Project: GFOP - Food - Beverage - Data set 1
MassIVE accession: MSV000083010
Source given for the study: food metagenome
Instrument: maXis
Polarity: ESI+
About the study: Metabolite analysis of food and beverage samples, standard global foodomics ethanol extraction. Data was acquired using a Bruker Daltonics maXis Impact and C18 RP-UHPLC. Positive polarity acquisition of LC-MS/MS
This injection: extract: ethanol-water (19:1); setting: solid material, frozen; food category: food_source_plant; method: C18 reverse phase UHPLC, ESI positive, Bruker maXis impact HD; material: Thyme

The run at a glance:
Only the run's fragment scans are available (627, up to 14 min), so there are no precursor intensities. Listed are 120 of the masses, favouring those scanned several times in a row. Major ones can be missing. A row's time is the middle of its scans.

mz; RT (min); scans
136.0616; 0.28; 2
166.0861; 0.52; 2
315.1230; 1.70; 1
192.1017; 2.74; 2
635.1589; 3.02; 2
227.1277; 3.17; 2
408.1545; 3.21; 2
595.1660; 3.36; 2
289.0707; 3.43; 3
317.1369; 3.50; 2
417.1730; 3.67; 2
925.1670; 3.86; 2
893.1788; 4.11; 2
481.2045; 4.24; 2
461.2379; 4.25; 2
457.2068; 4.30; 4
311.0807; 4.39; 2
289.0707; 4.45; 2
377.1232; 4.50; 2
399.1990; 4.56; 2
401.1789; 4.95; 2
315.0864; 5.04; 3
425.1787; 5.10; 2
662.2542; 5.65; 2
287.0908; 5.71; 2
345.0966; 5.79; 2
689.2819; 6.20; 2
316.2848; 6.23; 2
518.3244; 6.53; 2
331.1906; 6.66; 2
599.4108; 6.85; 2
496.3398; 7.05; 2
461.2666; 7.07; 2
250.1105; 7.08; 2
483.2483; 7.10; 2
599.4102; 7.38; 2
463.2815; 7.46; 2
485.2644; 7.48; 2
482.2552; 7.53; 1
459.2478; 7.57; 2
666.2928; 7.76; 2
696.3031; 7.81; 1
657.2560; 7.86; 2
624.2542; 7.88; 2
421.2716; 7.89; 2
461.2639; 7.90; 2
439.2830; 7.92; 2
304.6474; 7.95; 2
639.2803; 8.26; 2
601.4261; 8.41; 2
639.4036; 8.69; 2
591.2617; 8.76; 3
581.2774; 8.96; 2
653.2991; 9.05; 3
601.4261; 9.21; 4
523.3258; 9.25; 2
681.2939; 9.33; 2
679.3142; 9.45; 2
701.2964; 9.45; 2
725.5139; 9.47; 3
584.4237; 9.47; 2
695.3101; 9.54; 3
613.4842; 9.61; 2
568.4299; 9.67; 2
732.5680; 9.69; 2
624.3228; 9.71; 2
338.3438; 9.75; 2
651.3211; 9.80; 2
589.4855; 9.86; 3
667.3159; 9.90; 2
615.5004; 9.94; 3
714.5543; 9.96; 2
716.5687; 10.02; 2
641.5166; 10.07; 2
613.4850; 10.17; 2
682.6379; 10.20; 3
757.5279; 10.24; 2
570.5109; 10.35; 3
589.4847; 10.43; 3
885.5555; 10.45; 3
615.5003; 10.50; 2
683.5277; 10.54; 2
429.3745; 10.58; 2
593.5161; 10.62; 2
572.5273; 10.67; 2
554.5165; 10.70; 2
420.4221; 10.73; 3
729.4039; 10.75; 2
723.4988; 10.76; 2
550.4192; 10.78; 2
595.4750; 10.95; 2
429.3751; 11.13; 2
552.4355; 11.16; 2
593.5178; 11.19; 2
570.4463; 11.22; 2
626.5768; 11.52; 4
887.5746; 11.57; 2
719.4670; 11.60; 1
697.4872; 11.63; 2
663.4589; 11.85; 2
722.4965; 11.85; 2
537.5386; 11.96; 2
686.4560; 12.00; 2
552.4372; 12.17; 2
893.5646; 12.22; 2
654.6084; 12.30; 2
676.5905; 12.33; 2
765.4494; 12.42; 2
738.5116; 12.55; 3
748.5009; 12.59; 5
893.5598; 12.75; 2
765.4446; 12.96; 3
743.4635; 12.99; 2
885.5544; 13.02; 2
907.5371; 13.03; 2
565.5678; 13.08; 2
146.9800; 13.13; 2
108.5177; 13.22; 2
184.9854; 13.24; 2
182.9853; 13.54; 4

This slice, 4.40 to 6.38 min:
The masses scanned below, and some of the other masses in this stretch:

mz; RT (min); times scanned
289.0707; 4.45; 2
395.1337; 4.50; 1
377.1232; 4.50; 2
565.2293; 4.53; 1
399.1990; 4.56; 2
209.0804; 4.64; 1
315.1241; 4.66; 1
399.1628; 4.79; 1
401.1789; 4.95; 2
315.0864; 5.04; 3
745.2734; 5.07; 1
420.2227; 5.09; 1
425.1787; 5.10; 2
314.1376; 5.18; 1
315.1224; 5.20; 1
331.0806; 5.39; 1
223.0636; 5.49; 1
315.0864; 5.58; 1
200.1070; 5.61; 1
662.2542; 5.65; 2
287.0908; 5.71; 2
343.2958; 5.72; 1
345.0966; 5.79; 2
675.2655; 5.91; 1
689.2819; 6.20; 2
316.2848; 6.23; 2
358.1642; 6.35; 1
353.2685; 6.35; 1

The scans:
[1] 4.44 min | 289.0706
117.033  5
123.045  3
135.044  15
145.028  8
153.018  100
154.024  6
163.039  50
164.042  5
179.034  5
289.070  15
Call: Level 2: Eriodictyol | C15H12O6 | [M+H]+ | O=C1CC(c2ccc(O)c(O)c2)Oc2cc(O)cc(O)c21 The spectrum does not separate it from 3-(3,4-Dihydroxyphenyl)-1-(2,4,6-trihydroxyphenyl)prop-2-en-1-one (O=C(C=Cc1ccc(O)c(O)c1)c1c(O)cc(O)cc1O).
Peaks:
  289.070 precursor
  179.034 C9H7O4+
  163.039 C9H7O3+
  153.018 C7H5O4+
  145.028 C9H5O2+
  135.044 C8H7O2+
  123.045 C7H7O2+
  117.033 C8H5O+

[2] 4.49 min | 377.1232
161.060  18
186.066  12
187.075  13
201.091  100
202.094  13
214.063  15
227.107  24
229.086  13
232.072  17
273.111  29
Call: Likely formula C19H20O8 ([M+H]+, ion C19H21O8+).
Peaks:
  229.086 C14H13O3+
  227.107 C15H15O2+
  214.063 C13H10O3+•
  201.091 C13H13O2+
  187.075 C12H11O2+
  161.060 C10H9O2+

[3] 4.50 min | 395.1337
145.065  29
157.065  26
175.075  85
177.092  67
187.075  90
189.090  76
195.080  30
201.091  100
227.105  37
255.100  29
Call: Likely formula C19H22O9 ([M+H]+, ion C19H23O9+).
Peaks:
  201.091 C13H13O2+
  195.080 C14H11O+
  189.090 C12H13O2+
  187.075 C12H11O2+
  177.092 C11H13O2+
  175.075 C11H11O2+
  157.065 C11H9O+
  145.065 C10H9O+

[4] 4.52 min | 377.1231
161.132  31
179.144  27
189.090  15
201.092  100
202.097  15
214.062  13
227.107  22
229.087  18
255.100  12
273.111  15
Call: Ion formula probably C19H21O8+.
Peaks:
  273.111 C16H17O4+
  229.087 C14H13O3+
  227.107 C15H15O2+
  214.062 C13H10O3+•
  201.092 C13H13O2+
  161.132 C12H17+

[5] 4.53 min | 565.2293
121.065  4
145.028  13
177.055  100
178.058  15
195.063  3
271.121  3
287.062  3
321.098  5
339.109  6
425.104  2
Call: Likely formula C28H36O12 ([M+H]+, ion C28H37O12+).
Peaks:
  321.098 C16H17O7+
  177.055 C10H9O3+
  145.028 C9H5O2+
  121.065 C8H9O+
Chance of each structure for C28H36O12 [M+H]+:
  COc1cc(C=CC(=O)OCC2OC(OCCC=CCC3C(=O)CCC3CC(=O)O)C(O)C(O)C2O)ccc1O, p=0.48
  not listed, p=0.52

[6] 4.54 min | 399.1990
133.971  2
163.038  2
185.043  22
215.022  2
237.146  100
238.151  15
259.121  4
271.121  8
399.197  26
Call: Likely formula C18H32O8 ([M+Na]+, ion C18H32NaO8+).
Peaks:
  399.197 precursor
  237.146 C12H22NaO3+
  185.043 C6H10NaO5+

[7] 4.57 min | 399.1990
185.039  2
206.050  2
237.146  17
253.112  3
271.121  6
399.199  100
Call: Likely formula C18H32O8 ([M+Na]+, ion C18H32NaO8+). Class: Fatty Acyls.
Peaks:
  399.199 precursor
  237.146 C12H22NaO3+

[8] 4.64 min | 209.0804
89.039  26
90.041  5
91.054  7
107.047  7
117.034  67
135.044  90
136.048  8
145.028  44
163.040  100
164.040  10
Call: Tentative: Ethyl caffeate (C11H12O4, [M+H]+), CCOC(=O)C=Cc1ccc(O)c(O)c1, or a close isomer.
Peaks:
  163.040 C9H7O3+ (C2H6O lost)
  145.028 C9H5O2+
  135.044 C8H7O2+ (C3H6O2 lost)
  117.034 C8H5O+ (C3H8O3 lost)
  89.039 C7H5+

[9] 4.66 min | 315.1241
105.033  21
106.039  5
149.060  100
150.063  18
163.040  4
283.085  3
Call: Tentatively Diethylene glycol dibenzoate, O=C(OCCOCCOC(=O)c1ccccc1)c1ccccc1 (C18H18O5, [M+H]+).
Peaks:
  149.060 C9H9O2+
  105.033 C7H5O+
Chance of each structure for C18H18O5 [M+H]+:
  Diethylene glycol dibenzoate, O=C(OCCOCCOC(=O)c1ccccc1)c1ccccc1, p=0.69
  not listed, p=0.31

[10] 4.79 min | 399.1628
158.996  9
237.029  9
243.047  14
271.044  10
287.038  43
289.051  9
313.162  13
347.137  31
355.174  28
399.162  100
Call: Likely formula C17H28O9 ([M+Na]+, ion C17H28NaO9+).
Peaks:
  399.162 precursor
  355.174 C16H28NaO7+ (CO2 lost)
  313.162 C14H26NaO6+ (C3H2O3 lost)
  287.038 C9H12NaO9+
  271.044 C9H12NaO8+
  243.047 C8H12NaO7+

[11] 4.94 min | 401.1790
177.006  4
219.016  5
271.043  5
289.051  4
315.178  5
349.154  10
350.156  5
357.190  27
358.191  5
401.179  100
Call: Likely formula C17H30O9 ([M+Na]+, ion C17H30NaO9+).

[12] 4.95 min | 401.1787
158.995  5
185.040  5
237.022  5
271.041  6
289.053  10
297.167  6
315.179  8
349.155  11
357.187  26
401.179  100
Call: Ion formula probably C17H30NaO9+.

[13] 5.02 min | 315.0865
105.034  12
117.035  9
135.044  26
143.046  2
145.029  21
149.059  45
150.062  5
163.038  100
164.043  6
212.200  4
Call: Likely formula C17H14O6 ([M+H]+, ion C17H15O6+).
Peaks:
  163.038 C9H7O3+
  149.059 C9H9O2+
  145.029 C9H5O2+
  135.044 C8H7O2+
  105.034 C7H5O+
Chance of each structure for C17H14O6 [M+H]+:
  3,4-Dihydroxycinnamoyl-(Z)-2-(3,4-dihydroxyphenyl)ethenol, O=C(C=Cc1ccc(O)c(O)c1)OC=Cc1ccc(O)c(O)c1, p=0.27
  O=C(C=Cc1ccc(O)c(O)c1)Cc1ccc(O)cc1C(=O)O, p=0.06
  O=C(C=Cc1ccc(O)c(O)c1)OC=Cc1cc(O)cc(O)c1, p=0.04
  not listed, p=0.63

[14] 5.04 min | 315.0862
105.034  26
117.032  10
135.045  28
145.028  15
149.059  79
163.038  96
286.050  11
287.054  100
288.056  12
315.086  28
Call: Likely formula C17H14O6 ([M+H]+, ion C17H15O6+).
Peaks:
  315.086 precursor
  287.054 C15H11O6+ (C2H4 lost)
  163.038 C9H7O3+
  145.028 C9H5O2+
  135.045 C8H7O2+
  105.034 C7H5O+
Chance of each structure for C17H14O6 [M+H]+:
  3,4-Dihydroxycinnamoyl-(Z)-2-(3,4-dihydroxyphenyl)ethenol, O=C(C=Cc1ccc(O)c(O)c1)OC=Cc1ccc(O)c(O)c1, p=0.26
  O=C(C=Cc1ccc(O)c(O)c1)Cc1ccc(O)cc1C(=O)O, p=0.06
  O=C(C=Cc1ccc(O)c(O)c1)OC=Cc1cc(O)cc(O)c1, p=0.04
  not listed, p=0.64

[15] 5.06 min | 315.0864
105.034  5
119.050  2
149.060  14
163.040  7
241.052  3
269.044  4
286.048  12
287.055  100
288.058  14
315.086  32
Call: Likely formula C17H14O6 ([M+H]+, ion C17H15O6+).
Peaks:
  315.086 precursor
  287.055 C15H11O6+ (C2H4 lost)
  286.048 C15H10O6+•
  269.044 C15H9O5+ (C2H6O lost)
  163.040 C9H7O3+
  149.060 C9H9O2+
  105.034 C7H5O+
Chance of each structure for C17H14O6 [M+H]+:
  2-(3,4-dihydroxyphenyl)-7-ethoxy-5-hydroxychromen-4-one, CCOc1cc(O)c2c(=O)cc(-c3ccc(O)c(O)c3)oc2c1, p=0.13
  2-(3,4-dihydroxyphenyl)-5-ethoxy-7-hydroxychromen-4-one, CCOc1cc(O)cc2oc(-c3ccc(O)c(O)c3)cc(=O)c12, p=0.10
  2-(4-ethoxyphenyl)-5,6,7-trihydroxychromen-4-one, CCOc1ccc(-c2cc(=O)c3c(O)c(O)c(O)cc3o2)cc1, p=0.05
  2-(3-ethoxy-4-hydroxyphenyl)-5,7-dihydroxychromen-4-one, CCOc1cc(-c2cc(=O)c3c(O)cc(O)cc3o2)ccc1O, p=0.04
  not listed, p=0.68

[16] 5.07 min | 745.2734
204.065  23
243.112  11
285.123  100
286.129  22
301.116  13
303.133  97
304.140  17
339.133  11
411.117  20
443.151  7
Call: Likely formula C38H40N4O12 ([M+H]+, ion C38H41N4O12+). Class: Tetrapyrroles and derivatives.
Peaks:
  339.133 C19H19N2O4+
  304.140 C13H22NO7+
  303.133 C13H21NO7+•
  301.116 C11H17N4O6+
  285.123 C16H17N2O3+
  243.112 C11H17NO5+•
  204.065 C9H8N4O2+•
Chance of each structure for C38H40N4O12 [M+H]+:
  COC(=O)C1C(=O)c2c([nH]c(Cc3[nH]c(C=O)c(C)c3CCOC(=O)CC(=O)O)c2C)C1c1[nH]c(C=C2NC(=O)C(C3CO3)=C2C)c(C)c1CCC(=O)O (in silico), p=0.19
  not listed, p=0.81

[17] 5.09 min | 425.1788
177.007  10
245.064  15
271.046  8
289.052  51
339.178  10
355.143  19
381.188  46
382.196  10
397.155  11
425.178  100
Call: Likely formula C19H30O9 ([M+Na]+, ion C19H30NaO9+).

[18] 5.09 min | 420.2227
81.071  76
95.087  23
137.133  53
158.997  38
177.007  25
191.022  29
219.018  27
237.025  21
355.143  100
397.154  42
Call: Comes out with scan 17, and together they fit one molecule, C19H30O9, as [M+Na]+ there and [M+NH4]+ here. The ion is then C19H34NO9+.

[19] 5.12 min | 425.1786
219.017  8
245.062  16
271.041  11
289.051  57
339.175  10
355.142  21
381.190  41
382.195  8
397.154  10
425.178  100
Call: The ion is C19H30NaO9+. This scan alone may not settle the call.

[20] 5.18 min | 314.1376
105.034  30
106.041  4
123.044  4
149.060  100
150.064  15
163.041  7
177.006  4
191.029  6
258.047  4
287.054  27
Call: Tentative formulas, best first: C18H20NO4+, score 0.34.

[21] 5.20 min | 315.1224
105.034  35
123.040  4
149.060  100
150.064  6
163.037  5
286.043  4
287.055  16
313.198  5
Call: Tentatively Diethylene glycol dibenzoate, O=C(OCCOCCOC(=O)c1ccccc1)c1ccccc1 (C18H18O5, [M+H]+).
Peaks:
  149.060 C9H9O2+
  105.034 C7H5O+
Chance of each structure for C18H18O5 [M+H]+:
  Diethylene glycol dibenzoate, O=C(OCCOCCOC(=O)c1ccccc1)c1ccccc1, p=0.67
  not listed, p=0.33

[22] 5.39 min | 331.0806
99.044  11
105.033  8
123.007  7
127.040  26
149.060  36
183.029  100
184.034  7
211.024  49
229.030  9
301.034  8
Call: The ion is C17H15O7+.
Peaks:
  301.034 C15H9O7+ (C2H6 lost)
  211.024 C9H7O6+
  183.029 C8H7O5+
  149.060 C9H9O2+
  127.040 C6H7O3+
  105.033 C7H5O+
  99.044 C5H7O2+

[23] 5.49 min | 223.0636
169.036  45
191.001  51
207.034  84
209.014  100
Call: Reads as metal adduct ion.

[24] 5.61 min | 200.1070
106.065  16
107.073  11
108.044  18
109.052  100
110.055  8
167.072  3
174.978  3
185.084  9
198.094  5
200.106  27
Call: Tentatively 3-(4-methylanilino)phenol, Cc1ccc(Nc2cccc(O)c2)cc1 or a related isomer (C13H13NO, [M+H]+).
Peaks:
  200.106 precursor
  109.052 C6H7NO+•
  108.044 C6H6NO+ (C7H8 lost)
  107.073 C7H9N+•
  106.065 C7H8N+ (C6H6O lost)

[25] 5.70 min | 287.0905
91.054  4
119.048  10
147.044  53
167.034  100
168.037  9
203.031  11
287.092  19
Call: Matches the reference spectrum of Sakuranetin. Formula C16H14O5, ion [M+H]+, structure COc1cc(O)c2c(c1)OC(c1ccc(O)cc1)CC2=O. Stereochemistry is not determined.
Peaks:
  287.092 precursor
  167.034 C8H7O4+
  147.044 C9H7O2+
  119.048 C8H7O+
  91.054 C7H7+ benzyl/tropylium

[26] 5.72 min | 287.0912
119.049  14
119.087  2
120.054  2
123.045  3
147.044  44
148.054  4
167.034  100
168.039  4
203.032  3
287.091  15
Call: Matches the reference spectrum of Sakuranetin. Formula C16H14O5, ion [M+H]+, structure COc1cc(O)c2c(c1)OC(c1ccc(O)cc1)CC2=O.
Peaks:
  287.091 precursor
  167.034 C8H7O4+
  147.044 C9H7O2+
  123.045 C7H7O2+
  119.049 C8H7O+

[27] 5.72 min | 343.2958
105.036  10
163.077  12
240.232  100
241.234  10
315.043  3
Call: The ion is C19H39N2O3+. This scan alone may not settle the call.
Peaks:
  240.232 C15H30NO+

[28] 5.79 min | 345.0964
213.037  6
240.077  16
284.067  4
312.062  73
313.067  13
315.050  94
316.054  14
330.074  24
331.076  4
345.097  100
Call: Formula C18H16O7, ion [M+H]+. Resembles Nevadensin (c1cc(OC)ccc1-c1cc(=O)c2c(O)c(OC)c(O)c(OC)c2o1) but not peak for peak; possibly an isomer.
Peaks:
  345.097 precursor
  330.074 C17H14O7+•
  315.050 C16H11O7+ (C2H6 lost)
  312.062 C17H12O6+•

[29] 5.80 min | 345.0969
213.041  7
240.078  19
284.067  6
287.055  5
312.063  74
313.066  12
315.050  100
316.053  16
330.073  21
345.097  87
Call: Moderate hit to Nevadensin, COc1ccc(-c2cc(=O)c3c(O)c(OC)c(O)c(OC)c3o2)cc1; C18H16O7 as [M+H]+. The formula is firmer than the structure.
Peaks:
  345.097 precursor
  330.073 C17H14O7+•
  315.050 C16H11O7+ (C2H6 lost)
  312.063 C17H12O6+•
  287.055 C15H11O6+ (C3H6O lost)

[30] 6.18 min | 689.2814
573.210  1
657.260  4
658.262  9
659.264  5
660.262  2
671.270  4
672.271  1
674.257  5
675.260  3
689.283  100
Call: Neutral losses: H2O to 671.270.

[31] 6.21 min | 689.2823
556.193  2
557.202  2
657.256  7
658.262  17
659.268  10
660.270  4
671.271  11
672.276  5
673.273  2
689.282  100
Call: Neutral losses: H2O to 671.271, CH4O to 657.256. Tentative formulas, best first: C35H45O14+, score 0.75. The first would be C35H44O14 as [M+H]+. If C35H45O14+: peaks explained: 671.271 C35H43O13+, 659.268 C34H43O13+, 657.256 C34H41O13+, 557.202 C29H33O11+.

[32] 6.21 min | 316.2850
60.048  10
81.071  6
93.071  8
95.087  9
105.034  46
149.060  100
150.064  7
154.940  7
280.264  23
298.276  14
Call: Likely formula C18H37NO3 ([M+H]+, ion C18H38NO3+).

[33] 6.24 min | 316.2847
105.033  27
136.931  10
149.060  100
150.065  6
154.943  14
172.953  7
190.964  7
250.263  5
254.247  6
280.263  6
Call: Ion formula probably C18H38NO3+.

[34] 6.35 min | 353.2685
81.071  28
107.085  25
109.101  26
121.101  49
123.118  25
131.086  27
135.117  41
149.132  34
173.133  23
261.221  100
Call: The ion is C21H37O4+.
Peaks:
  261.221 C18H29O+ (C3H8O3 lost)
  173.133 C13H17+
  135.117 C10H15+
  131.086 C10H11+
  123.118 C9H15+
  121.101 C9H13+
  109.101 C8H13+
  107.085 C8H11+

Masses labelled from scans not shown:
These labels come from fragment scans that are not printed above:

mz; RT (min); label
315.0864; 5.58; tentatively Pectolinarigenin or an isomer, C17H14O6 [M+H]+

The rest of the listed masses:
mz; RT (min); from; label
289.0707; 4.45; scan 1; putatively Eriodictyol or an isomer, C15H12O6 [M+H]+
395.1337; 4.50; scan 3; probably C19H22O9 [M+H]+
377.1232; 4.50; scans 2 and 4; probably C19H20O8 [M+H]+
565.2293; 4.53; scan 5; probably C28H36O12 [M+H]+
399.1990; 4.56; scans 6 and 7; probably C18H32O8 [M+Na]+
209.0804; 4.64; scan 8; tentatively Ethyl caffeate or an isomer, C11H12O4 [M+H]+
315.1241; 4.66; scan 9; tentatively Diethylene glycol dibenzoate, C18H18O5 [M+H]+, usually a lab contaminant
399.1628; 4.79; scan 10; probably C17H28O9 [M+Na]+
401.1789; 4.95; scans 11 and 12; probably C17H30O9 [M+Na]+
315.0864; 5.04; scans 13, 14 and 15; probably C17H14O6 [M+H]+
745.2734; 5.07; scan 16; probably C38H40N4O12 [M+H]+
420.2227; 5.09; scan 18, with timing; probably [M+NH4]+ of the molecule that gives 425.1787 (C19H30O9)
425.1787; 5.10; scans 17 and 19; probably C19H30O9 [M+Na]+
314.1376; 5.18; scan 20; no label
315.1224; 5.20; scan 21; tentatively Diethylene glycol dibenzoate, C18H18O5 [M+H]+, usually a lab contaminant
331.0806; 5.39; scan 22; C17H15O7+
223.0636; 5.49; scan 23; probably a metal adduct ion
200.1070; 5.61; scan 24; tentatively 3-(4-methylanilino)phenol or an isomer, C13H13NO [M+H]+
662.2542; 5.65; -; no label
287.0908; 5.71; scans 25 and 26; putatively Sakuranetin, C16H14O5 [M+H]+
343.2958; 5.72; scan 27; probably C19H39N2O3+
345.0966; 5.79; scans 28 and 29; tentatively Nevadensin or an isomer, C18H16O7 [M+H]+
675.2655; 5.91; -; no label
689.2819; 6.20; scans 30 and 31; no label
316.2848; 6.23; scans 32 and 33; probably C18H37NO3 [M+H]+
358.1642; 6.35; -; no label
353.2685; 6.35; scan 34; C21H37O4+

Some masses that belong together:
- At 5.10 min, 2 masses probably come from one molecule, C19H30O9: 425.1787 [M+Na]+ and 420.2227 [M+NH4]+.